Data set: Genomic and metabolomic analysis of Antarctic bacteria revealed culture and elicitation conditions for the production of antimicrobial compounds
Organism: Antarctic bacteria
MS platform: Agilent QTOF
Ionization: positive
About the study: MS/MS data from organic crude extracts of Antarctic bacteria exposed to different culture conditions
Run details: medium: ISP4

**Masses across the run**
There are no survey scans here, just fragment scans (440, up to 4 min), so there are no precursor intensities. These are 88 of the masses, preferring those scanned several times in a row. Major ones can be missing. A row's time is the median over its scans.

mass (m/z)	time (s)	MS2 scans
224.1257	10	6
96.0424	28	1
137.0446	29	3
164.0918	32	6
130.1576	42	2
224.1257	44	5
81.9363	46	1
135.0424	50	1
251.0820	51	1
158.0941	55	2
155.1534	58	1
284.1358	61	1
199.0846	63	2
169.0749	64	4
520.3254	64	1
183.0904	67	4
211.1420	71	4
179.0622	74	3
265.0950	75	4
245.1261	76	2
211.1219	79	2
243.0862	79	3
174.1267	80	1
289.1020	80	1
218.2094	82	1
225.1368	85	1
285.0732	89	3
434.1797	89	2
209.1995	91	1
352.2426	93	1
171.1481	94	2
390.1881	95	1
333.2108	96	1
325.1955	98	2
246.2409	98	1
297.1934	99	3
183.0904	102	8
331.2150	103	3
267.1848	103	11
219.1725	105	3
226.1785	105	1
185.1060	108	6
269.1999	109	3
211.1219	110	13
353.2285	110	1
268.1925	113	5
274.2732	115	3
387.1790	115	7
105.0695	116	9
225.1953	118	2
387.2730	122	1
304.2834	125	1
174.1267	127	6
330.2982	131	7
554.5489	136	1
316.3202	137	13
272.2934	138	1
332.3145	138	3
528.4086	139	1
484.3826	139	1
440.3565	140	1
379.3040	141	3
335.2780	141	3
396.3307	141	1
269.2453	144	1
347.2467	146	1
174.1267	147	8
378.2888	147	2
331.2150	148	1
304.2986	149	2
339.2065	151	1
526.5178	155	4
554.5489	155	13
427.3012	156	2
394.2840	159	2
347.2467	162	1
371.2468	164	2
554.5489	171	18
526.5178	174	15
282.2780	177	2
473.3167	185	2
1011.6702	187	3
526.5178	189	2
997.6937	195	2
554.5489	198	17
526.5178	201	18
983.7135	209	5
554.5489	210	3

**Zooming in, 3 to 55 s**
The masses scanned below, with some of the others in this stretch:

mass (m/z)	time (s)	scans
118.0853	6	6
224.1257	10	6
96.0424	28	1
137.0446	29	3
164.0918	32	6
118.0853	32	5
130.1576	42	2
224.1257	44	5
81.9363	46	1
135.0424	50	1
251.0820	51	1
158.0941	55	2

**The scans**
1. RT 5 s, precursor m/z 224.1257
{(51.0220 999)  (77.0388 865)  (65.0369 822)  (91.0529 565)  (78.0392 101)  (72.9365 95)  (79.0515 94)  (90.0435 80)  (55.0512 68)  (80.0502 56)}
Tentative composition C12H18NO3+. A better scan would help confirm this.
Fragment ions:
- 91.0529 C7H7+
- 80.0502 C5H6N+
- 77.0388 C6H5+
- 65.0369 C5H5+
- 51.0220 C4H3+

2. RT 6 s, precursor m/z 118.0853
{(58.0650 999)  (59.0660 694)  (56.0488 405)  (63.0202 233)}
Composition C5H12NO2+; not identified further.
Fragment ions:
- 58.0650 C3H8N+ (loss of C2H4O2)
- 56.0488 C3H6N+ (loss of C2H6O2)

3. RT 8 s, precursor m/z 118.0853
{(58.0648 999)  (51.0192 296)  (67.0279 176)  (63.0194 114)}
Composition C5H12NO2+; not identified further.
Fragment ions:
- 58.0648 C3H8N+ (loss of C2H4O2)

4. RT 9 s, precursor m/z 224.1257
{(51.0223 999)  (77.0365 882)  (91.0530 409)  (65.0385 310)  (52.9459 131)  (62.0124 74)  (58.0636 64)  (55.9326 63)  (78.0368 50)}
Tentative composition C12H18NO3+. A better scan would help confirm this.
Fragment ions:
- 91.0530 C7H7+
- 65.0385 C5H5+
- 58.0636 C3H8N+
- 51.0223 C4H3+

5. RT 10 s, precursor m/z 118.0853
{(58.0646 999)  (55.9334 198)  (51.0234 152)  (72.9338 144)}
Tentative composition C5H12NO2+.
Fragment ions:
- 58.0646 C3H8N+ (loss of C2H4O2)
- 51.0234 C4H3+

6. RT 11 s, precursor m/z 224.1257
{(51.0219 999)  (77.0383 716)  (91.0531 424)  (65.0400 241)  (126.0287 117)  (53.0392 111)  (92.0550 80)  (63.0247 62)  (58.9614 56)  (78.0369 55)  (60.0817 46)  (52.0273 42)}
Composition C12H18NO3+; not identified further. A better scan would help confirm this.
Fragment ions:
- 91.0531 C7H7+
- 77.0383 C6H5+
- 65.0400 C5H5+
- 60.0817 C3H10N+
- 53.0392 C4H5+
- 51.0219 C4H3+

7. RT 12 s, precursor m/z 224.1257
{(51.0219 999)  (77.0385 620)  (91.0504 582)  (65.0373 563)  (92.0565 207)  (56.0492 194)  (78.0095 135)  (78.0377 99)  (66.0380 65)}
Composition C12H18NO3+; not identified further. A better scan would help confirm this.
Fragment ions:
- 77.0385 C6H5+
- 65.0373 C5H5+
- 56.0492 C3H6N+
- 51.0219 C4H3+

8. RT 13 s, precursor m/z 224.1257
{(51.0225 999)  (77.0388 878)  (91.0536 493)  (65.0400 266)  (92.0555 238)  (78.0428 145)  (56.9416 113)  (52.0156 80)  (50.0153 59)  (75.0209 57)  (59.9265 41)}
Composition C12H18NO3+; not identified further. A better scan would help confirm this.
Fragment ions:
- 91.0536 C7H7+
- 77.0388 C6H5+
- 65.0400 C5H5+
- 51.0225 C4H3+

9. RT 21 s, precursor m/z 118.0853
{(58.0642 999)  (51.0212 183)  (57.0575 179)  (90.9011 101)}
Composition C5H12NO2+; not identified further.
Fragment ions:
- 58.0642 C3H8N+ (loss of C2H4O2)
- 51.0212 C4H3+

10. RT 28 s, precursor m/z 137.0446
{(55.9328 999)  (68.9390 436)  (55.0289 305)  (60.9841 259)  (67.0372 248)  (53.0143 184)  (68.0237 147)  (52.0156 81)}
Tentative composition C5H5N4O+. Some main peaks are unassigned, so the spectrum may be mixed.

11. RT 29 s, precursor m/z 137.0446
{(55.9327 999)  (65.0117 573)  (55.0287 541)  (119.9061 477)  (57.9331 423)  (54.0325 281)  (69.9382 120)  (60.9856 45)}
Tentative composition C5H5N4O+. Some main peaks are unassigned, so the spectrum may be mixed.

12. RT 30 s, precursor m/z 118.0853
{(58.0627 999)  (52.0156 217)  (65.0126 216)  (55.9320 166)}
Tentative composition C5H12NO2+. Some main peaks are unassigned, so the spectrum may be mixed.

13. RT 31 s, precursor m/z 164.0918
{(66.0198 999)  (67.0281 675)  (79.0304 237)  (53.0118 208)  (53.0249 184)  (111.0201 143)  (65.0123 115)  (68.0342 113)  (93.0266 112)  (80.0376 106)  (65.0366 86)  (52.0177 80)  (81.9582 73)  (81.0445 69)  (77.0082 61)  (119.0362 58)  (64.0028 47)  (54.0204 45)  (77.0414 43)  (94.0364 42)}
[M+H]+ of C7H9N5, probably 6-dimethylaminopurine, CN(C)c1ncnc2nc[nH]c12.
Fragment ions:
- 119.0362 C5H3N4+ (loss of C2H7N)
- 81.0445 C4H5N2+ (loss of C3H5N3)
- 79.0304 C4H3N2+ (loss of C3H7N3)
- 67.0281 C3H3N2+ (loss of C4H7N3)
- 65.0123 C3HN2+ (loss of C4H9N3)
- 53.0118 C2HN2+
- 52.0177 C3H2N+
Possible structures for C7H9N5 [M+H]+ (probability):
- 6-dimethylaminopurine, CN(C)c1ncnc2nc[nH]c12 0.86
- other 0.14

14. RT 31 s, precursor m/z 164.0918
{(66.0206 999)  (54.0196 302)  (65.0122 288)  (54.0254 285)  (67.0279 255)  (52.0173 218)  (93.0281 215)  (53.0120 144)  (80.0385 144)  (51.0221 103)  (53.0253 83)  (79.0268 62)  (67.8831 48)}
[M+H]+ of C7H9N5, probably 6-dimethylaminopurine, CN(C)c1ncnc2nc[nH]c12.
Fragment ions:
- 67.0279 C3H3N2+ (loss of C4H7N3)
- 65.0122 C3HN2+ (loss of C4H9N3)
- 53.0120 C2HN2+
- 52.0173 C3H2N+
- 51.0221 C4H3+
Possible structures for C7H9N5 [M+H]+ (probability):
- 6-dimethylaminopurine, CN(C)c1ncnc2nc[nH]c12 0.86
- other 0.14

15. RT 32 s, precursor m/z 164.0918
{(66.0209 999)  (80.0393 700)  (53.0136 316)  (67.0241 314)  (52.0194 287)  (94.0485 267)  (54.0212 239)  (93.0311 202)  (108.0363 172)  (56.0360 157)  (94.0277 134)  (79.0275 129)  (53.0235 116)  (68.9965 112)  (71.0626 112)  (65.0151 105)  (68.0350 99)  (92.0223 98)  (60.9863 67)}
Ion C7H10N5+, likely [M+H]+ of C7H9N5; structure open. A better scan would help confirm this.
Fragment ions:
- 79.0275 C4H3N2+ (loss of C3H7N3)
- 53.0136 C2HN2+
- 52.0194 C3H2N+
Possible structures for C7H9N5 [M+H]+ (probability):
- 6-dimethylaminopurine, CN(C)c1ncnc2nc[nH]c12 0.41
- N,N-dimethylpurin-4-amine, CN(C)C12N=CN=CC1=NC=N2 0.04
- other 0.55

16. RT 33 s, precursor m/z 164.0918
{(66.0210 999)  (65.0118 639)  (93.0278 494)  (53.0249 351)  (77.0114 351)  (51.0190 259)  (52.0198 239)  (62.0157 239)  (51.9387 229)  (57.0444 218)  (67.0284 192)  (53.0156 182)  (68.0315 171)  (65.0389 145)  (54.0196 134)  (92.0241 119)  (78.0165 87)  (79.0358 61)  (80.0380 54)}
Tentatively 6-dimethylaminopurine, CN(C)c1ncnc2nc[nH]c12 (C7H9N5, [M+H]+).
Fragment ions:
- 92.0241 C4H2N3+ (loss of C3H8N2)
- 67.0284 C3H3N2+ (loss of C4H7N3)
- 65.0118 C3HN2+ (loss of C4H9N3)
- 57.0444 C2H5N2+
Possible structures for C7H9N5 [M+H]+ (probability):
- 6-dimethylaminopurine, CN(C)c1ncnc2nc[nH]c12 0.54
- other 0.46

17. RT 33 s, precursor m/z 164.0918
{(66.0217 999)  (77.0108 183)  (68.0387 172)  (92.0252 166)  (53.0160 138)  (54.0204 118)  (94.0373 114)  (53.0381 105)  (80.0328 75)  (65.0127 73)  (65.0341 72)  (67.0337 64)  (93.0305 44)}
Ion C7H10N5+, likely [M+H]+ of C7H9N5; structure open.
Fragment ions:
- 92.0252 C4H2N3+ (loss of C3H8N2)
- 65.0127 C3HN2+ (loss of C4H9N3)
- 53.0381 C4H5+
Possible structures for C7H9N5 [M+H]+ (probability):
- 6-dimethylaminopurine, CN(C)c1ncnc2nc[nH]c12 0.32
- N,N-dimethylpurin-4-amine, CN(C)C12N=CN=CC1=NC=N2 0.03
- other 0.65

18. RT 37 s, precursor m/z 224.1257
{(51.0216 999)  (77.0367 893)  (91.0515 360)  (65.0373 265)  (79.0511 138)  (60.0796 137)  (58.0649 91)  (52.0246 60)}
Tentative composition C12H18NO3+. A better scan would help confirm this.
Fragment ions:
- 77.0367 C6H5+
- 65.0373 C5H5+
- 60.0796 C3H10N+
- 58.0649 C3H8N+
- 51.0216 C4H3+

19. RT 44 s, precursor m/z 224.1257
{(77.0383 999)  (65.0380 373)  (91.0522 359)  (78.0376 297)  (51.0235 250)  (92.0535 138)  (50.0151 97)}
Tentative composition C12H18NO3+. A better scan would help confirm this.
Fragment ions:
- 77.0383 C6H5+
- 65.0380 C5H5+
- 51.0235 C4H3+

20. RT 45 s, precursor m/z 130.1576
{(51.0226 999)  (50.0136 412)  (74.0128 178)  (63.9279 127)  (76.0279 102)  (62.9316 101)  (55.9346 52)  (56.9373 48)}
Tentative composition C8H20N+. A better scan would help confirm this.

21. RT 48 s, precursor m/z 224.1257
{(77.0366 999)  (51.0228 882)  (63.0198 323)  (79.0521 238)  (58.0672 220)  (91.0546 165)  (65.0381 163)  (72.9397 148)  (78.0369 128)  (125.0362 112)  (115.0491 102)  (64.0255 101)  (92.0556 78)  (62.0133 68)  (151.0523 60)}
Composition C12H18NO3+; not identified further. A better scan would help confirm this. Some main peaks are unassigned, so the spectrum may be mixed.

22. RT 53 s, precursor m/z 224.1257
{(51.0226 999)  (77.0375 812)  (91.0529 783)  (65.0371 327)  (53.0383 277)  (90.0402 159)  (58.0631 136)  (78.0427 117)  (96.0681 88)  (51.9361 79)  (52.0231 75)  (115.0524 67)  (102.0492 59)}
Composition C12H18NO3+; not identified further. A better scan would help confirm this.
Fragment ions:
- 115.0524 C9H7+
- 91.0529 C7H7+
- 77.0375 C6H5+
- 65.0371 C5H5+
- 53.0383 C4H5+
- 51.0226 C4H3+

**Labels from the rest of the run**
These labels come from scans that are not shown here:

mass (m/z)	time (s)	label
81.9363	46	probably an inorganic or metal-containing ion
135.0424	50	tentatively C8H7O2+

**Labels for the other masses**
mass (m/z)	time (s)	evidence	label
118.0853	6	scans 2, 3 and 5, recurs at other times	C5H12NO2+ (perhaps background, or a peak's tail)
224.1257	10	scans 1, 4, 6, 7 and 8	tentatively C12H18NO3+
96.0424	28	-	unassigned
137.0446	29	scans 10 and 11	tentatively C5H5N4O+ (the spectrum may be mixed)
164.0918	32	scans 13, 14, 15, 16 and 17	likely 6-dimethylaminopurine, C7H9N5 [M+H]+
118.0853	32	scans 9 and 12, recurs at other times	C5H12NO2+ (perhaps background, or a peak's tail)
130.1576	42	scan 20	tentatively C8H20N+
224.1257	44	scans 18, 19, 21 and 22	tentatively C12H18NO3+
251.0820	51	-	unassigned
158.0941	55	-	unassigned